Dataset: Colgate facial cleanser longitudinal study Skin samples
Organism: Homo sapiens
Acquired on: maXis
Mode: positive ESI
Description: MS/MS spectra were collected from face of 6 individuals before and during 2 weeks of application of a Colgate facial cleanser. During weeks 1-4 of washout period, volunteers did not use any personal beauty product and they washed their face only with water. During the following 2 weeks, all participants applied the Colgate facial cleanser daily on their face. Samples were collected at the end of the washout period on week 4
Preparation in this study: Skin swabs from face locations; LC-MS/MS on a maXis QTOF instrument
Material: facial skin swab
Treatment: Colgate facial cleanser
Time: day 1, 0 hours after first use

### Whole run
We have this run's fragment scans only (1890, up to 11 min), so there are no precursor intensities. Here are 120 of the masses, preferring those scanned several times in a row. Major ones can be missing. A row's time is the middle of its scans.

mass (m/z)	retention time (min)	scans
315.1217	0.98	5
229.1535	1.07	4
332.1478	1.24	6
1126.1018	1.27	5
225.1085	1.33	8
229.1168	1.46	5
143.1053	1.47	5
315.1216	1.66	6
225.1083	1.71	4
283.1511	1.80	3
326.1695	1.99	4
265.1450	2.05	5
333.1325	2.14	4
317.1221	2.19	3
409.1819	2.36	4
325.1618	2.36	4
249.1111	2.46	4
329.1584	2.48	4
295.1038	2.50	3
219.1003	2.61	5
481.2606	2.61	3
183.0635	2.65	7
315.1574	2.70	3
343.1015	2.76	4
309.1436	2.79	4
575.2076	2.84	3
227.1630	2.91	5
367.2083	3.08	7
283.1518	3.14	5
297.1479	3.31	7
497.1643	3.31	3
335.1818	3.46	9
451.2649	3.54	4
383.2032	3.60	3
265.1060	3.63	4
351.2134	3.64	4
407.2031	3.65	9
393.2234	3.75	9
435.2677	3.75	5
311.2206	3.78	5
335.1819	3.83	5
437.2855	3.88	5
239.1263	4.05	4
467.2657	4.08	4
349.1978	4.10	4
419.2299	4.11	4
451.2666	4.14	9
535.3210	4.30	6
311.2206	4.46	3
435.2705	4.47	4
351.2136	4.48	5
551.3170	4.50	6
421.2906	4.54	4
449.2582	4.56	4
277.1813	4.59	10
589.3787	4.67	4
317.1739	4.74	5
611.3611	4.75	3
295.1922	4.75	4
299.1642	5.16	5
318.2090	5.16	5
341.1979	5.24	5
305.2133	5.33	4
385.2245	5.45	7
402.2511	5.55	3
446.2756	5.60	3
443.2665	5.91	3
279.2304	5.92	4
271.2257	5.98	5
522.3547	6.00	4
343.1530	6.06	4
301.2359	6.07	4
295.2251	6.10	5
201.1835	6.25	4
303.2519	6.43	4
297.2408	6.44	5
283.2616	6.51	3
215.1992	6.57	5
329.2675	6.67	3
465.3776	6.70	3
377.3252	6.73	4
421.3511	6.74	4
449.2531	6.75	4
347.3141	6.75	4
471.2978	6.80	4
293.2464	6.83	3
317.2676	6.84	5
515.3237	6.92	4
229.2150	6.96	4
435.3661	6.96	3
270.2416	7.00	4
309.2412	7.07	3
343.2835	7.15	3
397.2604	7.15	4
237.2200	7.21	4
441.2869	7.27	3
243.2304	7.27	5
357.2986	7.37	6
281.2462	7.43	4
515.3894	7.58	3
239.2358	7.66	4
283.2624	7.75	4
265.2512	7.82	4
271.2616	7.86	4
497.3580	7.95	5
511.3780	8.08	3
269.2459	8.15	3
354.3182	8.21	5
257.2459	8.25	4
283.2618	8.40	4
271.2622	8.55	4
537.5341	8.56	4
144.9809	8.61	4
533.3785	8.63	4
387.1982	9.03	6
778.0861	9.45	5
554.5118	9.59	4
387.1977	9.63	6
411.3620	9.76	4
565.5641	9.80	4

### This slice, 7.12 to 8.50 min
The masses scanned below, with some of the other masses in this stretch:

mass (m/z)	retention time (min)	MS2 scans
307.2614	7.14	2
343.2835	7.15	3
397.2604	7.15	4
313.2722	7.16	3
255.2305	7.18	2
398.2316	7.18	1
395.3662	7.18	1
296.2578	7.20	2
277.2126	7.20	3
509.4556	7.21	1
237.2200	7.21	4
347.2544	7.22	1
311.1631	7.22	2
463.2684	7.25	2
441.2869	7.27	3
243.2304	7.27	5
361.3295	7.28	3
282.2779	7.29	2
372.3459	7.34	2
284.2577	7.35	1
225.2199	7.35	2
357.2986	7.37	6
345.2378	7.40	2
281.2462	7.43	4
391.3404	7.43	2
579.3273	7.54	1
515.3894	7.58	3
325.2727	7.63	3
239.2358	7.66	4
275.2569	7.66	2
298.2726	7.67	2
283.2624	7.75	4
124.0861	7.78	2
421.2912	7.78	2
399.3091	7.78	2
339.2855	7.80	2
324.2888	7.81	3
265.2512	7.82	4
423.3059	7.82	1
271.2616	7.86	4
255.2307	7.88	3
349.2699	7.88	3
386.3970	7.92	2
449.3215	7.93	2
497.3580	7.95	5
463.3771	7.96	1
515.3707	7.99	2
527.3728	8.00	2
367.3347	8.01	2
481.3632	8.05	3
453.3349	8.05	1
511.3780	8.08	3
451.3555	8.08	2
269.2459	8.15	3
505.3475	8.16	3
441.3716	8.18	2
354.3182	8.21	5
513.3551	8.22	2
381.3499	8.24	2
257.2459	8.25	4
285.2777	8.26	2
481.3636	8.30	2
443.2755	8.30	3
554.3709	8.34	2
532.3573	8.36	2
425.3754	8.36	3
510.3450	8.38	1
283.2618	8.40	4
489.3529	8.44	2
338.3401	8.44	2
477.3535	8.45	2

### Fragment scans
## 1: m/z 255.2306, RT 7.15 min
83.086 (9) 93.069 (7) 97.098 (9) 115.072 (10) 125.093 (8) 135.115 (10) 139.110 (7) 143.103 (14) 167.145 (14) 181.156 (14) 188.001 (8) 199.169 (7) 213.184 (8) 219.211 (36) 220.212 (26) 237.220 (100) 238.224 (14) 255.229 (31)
Composition C16H31O2+; not identified further. Possibly formed in the source.
Peak assignments: 83.086 C6H11+; 93.069 C7H9+; 139.110 C9H15O+; 199.169 C12H23O2+ (loss of C4H8); 213.184 C13H25O2+ (loss of C3H6); 219.211 C16H27+ (loss of 2 H2O); 237.220 C16H29O+ (loss of H2O); 255.229 precursor

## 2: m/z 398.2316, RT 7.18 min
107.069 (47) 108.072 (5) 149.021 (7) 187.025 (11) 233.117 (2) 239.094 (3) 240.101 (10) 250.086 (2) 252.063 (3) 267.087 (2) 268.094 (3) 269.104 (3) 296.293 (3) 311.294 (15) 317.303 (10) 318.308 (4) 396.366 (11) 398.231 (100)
Diethylamino hydroxybenzoyl hexyl benzoate, CCCCCCOC(=O)c1ccccc1C(=O)c1ccc(N(CC)CC)cc1O or a close isomer (C24H31NO4, [M+H]+). Likely class: Benzene and substituted derivatives.
Possible structures for C24H31NO4 [M+H]+ (probability): 42% Diethylamino hydroxybenzoyl hexyl benzoate, CCCCCCOC(=O)c1ccccc1C(=O)c1ccc(N(CC)CC)cc1O; 7% hexyl 2-[3-(diethylamino)-2-hydroxybenzoyl]benzoate, CCCCCCOC(=O)c1ccccc1C(=O)c1cccc(N(CC)CC)c1O; 51% other
Peak assignments: 107.069 C4H11O3+; 233.117 C14H17O3+; 240.101 C15H14NO2+; 268.094 C16H14NO3+; 398.231 precursor

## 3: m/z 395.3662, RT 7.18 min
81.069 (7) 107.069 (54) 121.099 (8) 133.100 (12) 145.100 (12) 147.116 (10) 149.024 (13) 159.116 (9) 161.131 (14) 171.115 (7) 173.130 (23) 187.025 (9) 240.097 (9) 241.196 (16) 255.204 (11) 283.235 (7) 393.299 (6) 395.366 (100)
Ion formula probably C29H47+.

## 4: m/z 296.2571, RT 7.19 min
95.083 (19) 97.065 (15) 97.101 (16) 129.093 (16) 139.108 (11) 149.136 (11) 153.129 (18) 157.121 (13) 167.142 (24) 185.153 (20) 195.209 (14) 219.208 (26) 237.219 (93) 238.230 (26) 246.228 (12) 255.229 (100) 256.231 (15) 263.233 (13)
Ion formula probably C18H34NO2+. This scan alone may not settle the call.
Peak assignments: 97.065 C6H9O+; 97.101 C7H13+; 157.121 C9H17O2+; 167.142 C11H19O+; 185.153 C11H21O2+; 195.209 C14H27+; 219.208 C16H27+ (loss of C2H7NO2); 237.219 C16H29O+ (loss of C2H5NO); 255.229 C16H31O2+ (loss of C2H3N)

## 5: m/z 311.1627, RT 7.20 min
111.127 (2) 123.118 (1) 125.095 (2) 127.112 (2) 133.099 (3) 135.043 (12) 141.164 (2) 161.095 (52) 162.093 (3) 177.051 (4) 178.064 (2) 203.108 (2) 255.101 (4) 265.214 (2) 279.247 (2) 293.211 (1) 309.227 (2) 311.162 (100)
C20H22O3, seen as [M+H]+; assigned to Avobenzone, COc1ccc(C(=O)CC(=O)c2ccc(C(C)(C)C)cc2)cc1. Likely class: Linear 1,3-diarylpropanoids.
Possible structures for C20H22O3 [M+H]+ (probability): 93% Avobenzone, COc1ccc(C(=O)CC(=O)c2ccc(C(C)(C)C)cc2)cc1; 7% other
Peak assignments: 135.043 C8H7O2+ methylenedioxybenzyl or methoxybenzoyl; 161.095 C11H13O+; 255.101 C16H15O3+ (loss of C4H8); 311.162 precursor

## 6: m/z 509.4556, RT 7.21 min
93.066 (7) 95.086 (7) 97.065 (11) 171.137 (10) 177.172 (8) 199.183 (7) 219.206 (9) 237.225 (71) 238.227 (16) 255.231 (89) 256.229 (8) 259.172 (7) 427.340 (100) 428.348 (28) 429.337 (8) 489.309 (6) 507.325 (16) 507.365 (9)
Ion formula probably C32H61O4+. Another ion of the same compound would help confirm this. Much of the strong signal is not assigned to this ion.

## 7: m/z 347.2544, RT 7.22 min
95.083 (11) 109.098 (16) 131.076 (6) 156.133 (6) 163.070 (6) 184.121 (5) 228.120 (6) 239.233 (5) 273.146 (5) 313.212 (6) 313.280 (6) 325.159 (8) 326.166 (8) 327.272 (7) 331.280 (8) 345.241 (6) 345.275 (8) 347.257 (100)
Composition C20H36NaO3+; not identified further. Another ion of the same compound would help confirm this.

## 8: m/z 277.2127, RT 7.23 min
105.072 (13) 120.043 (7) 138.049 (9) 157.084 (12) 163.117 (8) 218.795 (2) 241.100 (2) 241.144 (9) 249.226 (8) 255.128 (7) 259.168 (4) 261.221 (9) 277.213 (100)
Ion formula probably C16H30NaO2+. This scan alone may not settle the call.

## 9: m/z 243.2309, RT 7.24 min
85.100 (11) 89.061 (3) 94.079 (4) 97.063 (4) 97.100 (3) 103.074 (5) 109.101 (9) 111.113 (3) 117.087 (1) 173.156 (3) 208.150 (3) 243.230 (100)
Likely formula C15H30O2 ([M+H]+, ion C15H31O2+). Likely class: Fatty Acyls.
Possible structures for C15H30O2 [M+H]+ (probability): 44% Methyl tetradecanoate, CCCCCCCCCCCCCC(=O)OC; 3% 7,11-dimethyltridecanoic acid, CCC(C)CCCC(C)CCCCCC(=O)O; 3% 10,11-dimethyltridecanoic acid, CCC(C)C(C)CCCCCCCCC(=O)O; 50% other
Peak assignments: 85.100 C6H13+; 97.100 C7H13+; 103.074 C5H11O2+; 109.101 C8H13+; 243.230 precursor

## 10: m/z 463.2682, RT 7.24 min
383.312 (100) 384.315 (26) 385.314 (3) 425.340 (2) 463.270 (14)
[M+Na]+ of C21H44O7S; probably 2-[2-(2-pentadecoxyethoxy)ethoxy]ethyl hydrogen sulfate, CCCCCCCCCCCCCCCOCCOCCOCCOS(=O)(=O)O or a near isomer. Likely class: Organic sulfuric acids and derivatives.
Peak assignments: 383.312 C21H44NaO4+ (loss of SO3); 463.270 precursor

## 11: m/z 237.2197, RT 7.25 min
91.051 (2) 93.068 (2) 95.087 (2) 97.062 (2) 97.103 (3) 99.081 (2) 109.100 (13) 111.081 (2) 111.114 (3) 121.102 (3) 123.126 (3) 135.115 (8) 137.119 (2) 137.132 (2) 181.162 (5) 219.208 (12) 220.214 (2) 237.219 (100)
Composition C16H29O+; not identified further.

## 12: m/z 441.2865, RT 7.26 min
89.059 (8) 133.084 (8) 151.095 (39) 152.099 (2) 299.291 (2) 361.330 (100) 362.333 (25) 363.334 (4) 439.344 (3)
Appears at about the same time as scan 10, and the two masses fit one molecule, C21H44O7S, as [M+Na]+ there and [M+H]+ here. [M+H]+ of C21H44O7S; a weak lead is 2-[2-(2-pentadecoxyethoxy)ethoxy]ethyl hydrogen sulfate, CCCCCCCCCCCCCCCOCCOCCOCCOS(=O)(=O)O or something close to it. Likely class: Organic sulfuric acids and derivatives.
Peak assignments: 89.059 C4H9O2+; 151.095 C6H15O4+; 361.330 C21H45O4+ (loss of SO3)

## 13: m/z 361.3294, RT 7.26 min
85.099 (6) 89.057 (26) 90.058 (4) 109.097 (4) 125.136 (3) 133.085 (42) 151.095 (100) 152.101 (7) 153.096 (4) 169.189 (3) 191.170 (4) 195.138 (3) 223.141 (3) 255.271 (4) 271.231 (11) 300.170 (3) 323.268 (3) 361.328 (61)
[M+H]+ of C21H44O4; a weak lead is 2-[2-(2-pentadecoxyethoxy)ethoxy]ethanol, CCCCCCCCCCCCCCCOCCOCCOCCO or something close to it. This scan alone may not settle the call.
Peak assignments: 151.095 C6H15O4+; 361.328 precursor

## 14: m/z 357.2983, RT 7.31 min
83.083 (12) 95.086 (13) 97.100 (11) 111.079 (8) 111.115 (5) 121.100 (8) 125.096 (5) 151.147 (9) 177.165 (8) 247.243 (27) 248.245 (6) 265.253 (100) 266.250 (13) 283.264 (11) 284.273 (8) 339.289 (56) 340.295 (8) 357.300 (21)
Level 3: C21H40O4 | [M+H]+ | MG 18:1 or isomer. The chain is known only by its carbons and double bonds. Class: monoacylglycerol.
Peak assignments: 95.086 C7H11+; 97.100 C7H13+; 111.079 C7H11O+; 111.115 C8H15+; 121.100 C9H13+; 125.096 C8H13O+; 151.147 C11H19+; 177.165 C13H21+; 247.243 C18H31+; 265.253 C18H33O+ (loss of C3H8O3); 283.264 C18H35O2+ (loss of C3H6O2); 339.289 C21H39O3+ (loss of H2O); 357.300 precursor

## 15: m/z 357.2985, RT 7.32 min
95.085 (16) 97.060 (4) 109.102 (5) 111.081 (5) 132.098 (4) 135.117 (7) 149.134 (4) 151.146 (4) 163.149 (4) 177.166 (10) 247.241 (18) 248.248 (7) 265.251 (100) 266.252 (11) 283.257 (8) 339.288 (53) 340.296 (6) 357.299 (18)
[M+H]+ of C21H40O4. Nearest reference: MG 18:1; the fit is partial. Belongs to monoacylglycerol.
Peak assignments: 95.085 C7H11+; 109.102 C8H13+; 111.081 C7H11O+; 135.117 C10H15+; 163.149 C12H19+; 247.241 C18H31+; 265.251 C18H33O+ (loss of C3H8O3); 339.288 C21H39O3+ (loss of H2O); 357.299 precursor

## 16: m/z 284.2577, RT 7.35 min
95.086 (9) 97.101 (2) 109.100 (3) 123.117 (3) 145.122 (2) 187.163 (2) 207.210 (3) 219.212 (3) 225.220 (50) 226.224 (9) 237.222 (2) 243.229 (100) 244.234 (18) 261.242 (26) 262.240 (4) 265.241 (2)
Composition C17H34NO2+; not identified further.
Peak assignments: 95.086 C7H11+; 225.220 C15H29O+ (loss of C2H5NO); 243.229 C15H31O2+ (loss of C2H3N)

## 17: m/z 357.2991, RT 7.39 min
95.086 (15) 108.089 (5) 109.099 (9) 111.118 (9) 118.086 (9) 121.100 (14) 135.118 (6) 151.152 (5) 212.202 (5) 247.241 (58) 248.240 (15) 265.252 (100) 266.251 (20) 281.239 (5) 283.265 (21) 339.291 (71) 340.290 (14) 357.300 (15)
Likely formula C21H40O4 ([M+H]+, ion C21H41O4+). Likely class: Glycerolipids.
Peak assignments: 95.086 C7H11+; 111.118 C8H15+; 121.100 C9H13+; 247.241 C18H31+; 265.252 C18H33O+ (loss of C3H8O3); 339.291 C21H39O3+ (loss of H2O); 357.300 precursor

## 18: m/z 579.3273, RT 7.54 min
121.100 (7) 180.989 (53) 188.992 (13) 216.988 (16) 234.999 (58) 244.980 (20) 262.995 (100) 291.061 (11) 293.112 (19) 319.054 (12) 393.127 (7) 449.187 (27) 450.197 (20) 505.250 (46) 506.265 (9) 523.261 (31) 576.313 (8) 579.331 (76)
Ion formula probably C28H52O10P+.
Peak assignments: 121.100 C9H13+; 180.989 C4H6O6P+; 216.988 C7H6O6P+; 234.999 C7H8O7P+; 291.061 C11H16O7P+; 293.112 C12H22O6P+; 393.127 C16H26O9P+; 523.261 C24H44O10P+ (loss of C4H8); 579.331 precursor

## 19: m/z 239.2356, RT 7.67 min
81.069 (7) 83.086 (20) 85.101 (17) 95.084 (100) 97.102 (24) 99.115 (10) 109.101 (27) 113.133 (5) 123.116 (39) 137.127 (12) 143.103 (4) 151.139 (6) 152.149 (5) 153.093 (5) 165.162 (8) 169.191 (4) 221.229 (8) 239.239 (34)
Composition C16H31O+; not identified further. Likely class: Fatty Acyls.
Peak assignments: 81.069 C6H9+; 83.086 C6H11+; 85.101 C6H13+; 95.084 C7H11+; 97.102 C7H13+; 99.115 C7H15+; 109.101 C8H13+; 113.133 C8H17+; 123.116 C9H15+

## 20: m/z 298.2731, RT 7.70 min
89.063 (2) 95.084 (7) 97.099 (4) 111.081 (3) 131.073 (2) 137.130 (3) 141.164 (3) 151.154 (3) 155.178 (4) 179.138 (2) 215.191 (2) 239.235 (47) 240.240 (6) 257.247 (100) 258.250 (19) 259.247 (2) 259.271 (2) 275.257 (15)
Composition C18H36NO2+; not identified further.
Peak assignments: 95.084 C7H11+; 239.235 C16H31O+ (loss of C2H5NO); 257.247 C16H33O2+ (loss of C2H3N)

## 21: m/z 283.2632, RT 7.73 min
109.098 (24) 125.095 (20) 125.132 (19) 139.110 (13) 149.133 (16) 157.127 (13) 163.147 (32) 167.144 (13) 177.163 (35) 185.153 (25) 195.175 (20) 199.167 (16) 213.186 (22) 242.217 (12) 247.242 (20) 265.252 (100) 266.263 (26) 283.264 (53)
Composition C18H35O2+; not identified further. Likely class: Fatty Acyls.
Peak assignments: 125.095 C8H13O+; 125.132 C9H17+; 149.133 C11H17+; 185.153 C11H21O2+ (loss of C7H14); 195.175 C13H23O+ (loss of C5H12O); 213.186 C13H25O2+ (loss of C5H10); 247.242 C18H31+ (loss of 2 H2O); 265.252 C18H33O+ (loss of H2O); 283.264 precursor

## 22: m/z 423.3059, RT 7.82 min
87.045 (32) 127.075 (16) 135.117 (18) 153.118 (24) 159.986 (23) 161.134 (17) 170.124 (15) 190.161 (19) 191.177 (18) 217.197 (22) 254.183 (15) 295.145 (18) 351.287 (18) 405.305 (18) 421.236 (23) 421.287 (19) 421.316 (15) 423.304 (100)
By mass alone: 135.117 C10H15+, 87.045 C4H7O2+.

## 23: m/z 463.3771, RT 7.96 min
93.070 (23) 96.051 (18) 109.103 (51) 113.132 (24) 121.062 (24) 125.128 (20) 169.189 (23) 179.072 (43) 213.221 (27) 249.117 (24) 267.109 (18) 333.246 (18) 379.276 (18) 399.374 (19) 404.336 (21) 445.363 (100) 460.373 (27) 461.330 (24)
Ion formula probably C29H51O4+. Much of the strong signal is not assigned to this ion.

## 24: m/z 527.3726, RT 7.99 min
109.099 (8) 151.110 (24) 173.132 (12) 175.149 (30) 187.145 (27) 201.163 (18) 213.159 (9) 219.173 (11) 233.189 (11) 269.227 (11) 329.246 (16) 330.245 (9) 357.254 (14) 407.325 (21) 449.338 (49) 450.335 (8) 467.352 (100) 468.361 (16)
Composition C33H51O5+; not identified further.
Possible structures for C33H50O5 [M+H]+ (probability): 6% COC(=O)C12CCC3(C)C(=CCC4C5(C)CCC(=O)C(C)(C)C5CCC43C)C1CC(C)(C)C(OC(C)=O)C2; 5% COC(=O)C12CCC(C)=C(C=CC34OC3(C)CCC3C(C)(C)C(OC(C)=O)CCC34C)C1CC(C)(C)CC2; 89% other
Peak assignments: 151.110 C10H15O+; 173.132 C13H17+; 175.149 C13H19+; 201.163 C15H21+; 219.173 C15H23O+; 233.189 C16H25O+; 269.227 C20H29+; 329.246 C22H33O2+; 449.338 C31H45O2+ (loss of C2H6O3); 467.352 C31H47O3+ (loss of C2H4O2)

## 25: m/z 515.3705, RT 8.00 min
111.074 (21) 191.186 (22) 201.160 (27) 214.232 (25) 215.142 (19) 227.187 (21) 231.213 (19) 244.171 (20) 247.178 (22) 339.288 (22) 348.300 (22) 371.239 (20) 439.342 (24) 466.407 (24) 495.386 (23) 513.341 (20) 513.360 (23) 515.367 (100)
Ion formula probably C32H51O5+. This scan alone may not settle the call. Much of the strong signal is not assigned to this ion.

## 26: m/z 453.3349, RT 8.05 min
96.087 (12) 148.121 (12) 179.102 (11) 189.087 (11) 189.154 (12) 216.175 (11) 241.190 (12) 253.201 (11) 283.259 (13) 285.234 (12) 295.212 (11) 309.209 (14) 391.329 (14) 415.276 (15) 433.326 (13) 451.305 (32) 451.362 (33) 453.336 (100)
Composition C30H45O3+; not identified further. This scan alone may not settle the call. Much of the strong signal is not assigned to this ion.

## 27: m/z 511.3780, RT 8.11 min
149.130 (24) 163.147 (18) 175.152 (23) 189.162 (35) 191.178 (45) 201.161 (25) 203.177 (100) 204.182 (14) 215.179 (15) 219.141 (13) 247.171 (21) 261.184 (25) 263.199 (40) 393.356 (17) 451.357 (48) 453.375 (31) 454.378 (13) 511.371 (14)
Composition C33H51O4+; not identified further. Likely class: Prenol lipids.
Peak assignments: 163.147 C12H19+; 189.162 C14H21+; 191.178 C14H23+; 203.177 C15H23+; 215.179 C16H23+; 261.184 C17H25O2+; 263.199 C17H27O2+; 451.357 C31H47O2+ (loss of C2H4O2); 453.375 C31H49O2+ (loss of C2H2O2); 511.371 precursor

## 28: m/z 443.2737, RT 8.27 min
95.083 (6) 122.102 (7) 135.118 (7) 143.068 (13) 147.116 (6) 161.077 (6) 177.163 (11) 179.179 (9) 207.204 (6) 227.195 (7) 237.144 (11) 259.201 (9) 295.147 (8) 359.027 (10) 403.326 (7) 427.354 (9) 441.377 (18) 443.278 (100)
Unknown.

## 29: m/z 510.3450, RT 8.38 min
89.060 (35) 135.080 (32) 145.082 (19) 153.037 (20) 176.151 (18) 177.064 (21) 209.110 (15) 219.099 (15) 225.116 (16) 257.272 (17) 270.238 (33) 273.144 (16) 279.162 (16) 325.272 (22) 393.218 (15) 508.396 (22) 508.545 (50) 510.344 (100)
By mass alone: 89.060 C4H9O2+. Possible markers: 89.060 (polyethylene glycol unit).

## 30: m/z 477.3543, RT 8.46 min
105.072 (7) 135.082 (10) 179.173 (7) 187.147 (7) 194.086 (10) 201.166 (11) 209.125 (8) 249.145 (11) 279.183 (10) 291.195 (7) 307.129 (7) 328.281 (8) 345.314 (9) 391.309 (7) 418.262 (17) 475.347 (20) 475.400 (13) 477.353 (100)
Precursor loses C5H8O4 to 345.314.

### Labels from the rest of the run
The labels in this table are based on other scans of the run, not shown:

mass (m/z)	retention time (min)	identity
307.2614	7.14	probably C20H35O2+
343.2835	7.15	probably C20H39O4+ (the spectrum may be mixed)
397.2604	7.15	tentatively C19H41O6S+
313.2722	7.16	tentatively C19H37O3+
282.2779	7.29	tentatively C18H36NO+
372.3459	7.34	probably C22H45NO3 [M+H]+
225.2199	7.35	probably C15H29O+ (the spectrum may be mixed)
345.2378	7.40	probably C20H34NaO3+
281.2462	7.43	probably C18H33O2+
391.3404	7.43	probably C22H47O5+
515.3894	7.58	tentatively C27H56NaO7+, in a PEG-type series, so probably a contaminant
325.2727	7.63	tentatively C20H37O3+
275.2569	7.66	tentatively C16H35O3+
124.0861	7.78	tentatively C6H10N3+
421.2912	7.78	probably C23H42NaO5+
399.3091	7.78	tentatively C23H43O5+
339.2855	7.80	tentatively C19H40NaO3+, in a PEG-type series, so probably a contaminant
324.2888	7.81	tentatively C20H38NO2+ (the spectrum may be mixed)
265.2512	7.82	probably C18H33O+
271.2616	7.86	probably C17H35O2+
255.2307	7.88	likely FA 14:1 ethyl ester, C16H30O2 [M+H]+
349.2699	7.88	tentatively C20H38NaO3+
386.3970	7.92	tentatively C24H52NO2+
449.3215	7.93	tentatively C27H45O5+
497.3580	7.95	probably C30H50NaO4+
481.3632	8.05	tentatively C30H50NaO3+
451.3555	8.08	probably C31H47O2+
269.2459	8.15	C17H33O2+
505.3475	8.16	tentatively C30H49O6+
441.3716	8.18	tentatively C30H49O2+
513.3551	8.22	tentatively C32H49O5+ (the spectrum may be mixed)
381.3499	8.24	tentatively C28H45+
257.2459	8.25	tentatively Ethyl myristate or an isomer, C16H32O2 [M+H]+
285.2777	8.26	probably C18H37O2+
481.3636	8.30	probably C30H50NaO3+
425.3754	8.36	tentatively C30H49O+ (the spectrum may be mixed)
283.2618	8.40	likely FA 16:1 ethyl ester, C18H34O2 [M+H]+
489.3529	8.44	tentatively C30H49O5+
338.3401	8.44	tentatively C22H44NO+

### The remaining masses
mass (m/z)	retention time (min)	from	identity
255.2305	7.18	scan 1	C16H31O2+
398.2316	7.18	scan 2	Diethylamino hydroxybenzoyl hexyl benzoate or an isomer, C24H31NO4 [M+H]+
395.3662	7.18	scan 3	tentatively C29H47+
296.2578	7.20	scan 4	tentatively C18H34NO2+
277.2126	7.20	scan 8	tentatively C16H30NaO2+
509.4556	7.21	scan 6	tentatively C32H61O4+ (the spectrum may be mixed)
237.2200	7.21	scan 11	probably C16H29O+
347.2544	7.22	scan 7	probably C20H36NaO3+
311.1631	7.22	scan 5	Avobenzone, C20H22O3 [M+H]+
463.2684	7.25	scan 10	likely 2-[2-(2-pentadecoxyethoxy)ethoxy]ethyl hydrogen sulfate or an isomer, C21H44O7S [M+Na]+, usually a lab contaminant
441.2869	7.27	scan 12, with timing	probably [M+H]+ of the molecule that gives 463.2684 (C21H44O7S), usually a lab contaminant
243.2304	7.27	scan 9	probably C15H30O2 [M+H]+
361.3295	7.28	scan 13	tentatively 2-[2-(2-pentadecoxyethoxy)ethoxy]ethanol or an isomer, C21H44O4 [M+H]+, usually a lab contaminant
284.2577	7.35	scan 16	C17H34NO2+
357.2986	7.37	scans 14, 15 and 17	tentatively MG 18:1 or an isomer, C21H40O4 [M+H]+
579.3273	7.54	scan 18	tentatively C28H52O10P+
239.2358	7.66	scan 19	C16H31O+
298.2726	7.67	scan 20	C18H36NO2+
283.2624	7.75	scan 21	C18H35O2+
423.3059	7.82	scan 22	unknown
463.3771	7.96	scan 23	tentatively C29H51O4+ (the spectrum may be mixed)
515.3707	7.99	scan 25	tentatively C32H51O5+ (the spectrum may be mixed)
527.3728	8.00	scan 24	C33H51O5+
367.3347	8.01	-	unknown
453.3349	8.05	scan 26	probably C30H45O3+ (the spectrum may be mixed)
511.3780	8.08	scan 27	C33H51O4+
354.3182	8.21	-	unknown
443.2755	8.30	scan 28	unknown
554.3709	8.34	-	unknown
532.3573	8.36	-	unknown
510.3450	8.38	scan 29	unknown
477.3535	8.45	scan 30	unknown

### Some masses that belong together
- At 7.25 min, 2 masses probably come from one molecule, likely 2-[2-(2-pentadecoxyethoxy)ethoxy]ethyl hydrogen sulfate or an isomer (C21H44O7S), usually a lab contaminant: 463.2684 [M+Na]+ and 441.2869 [M+H]+.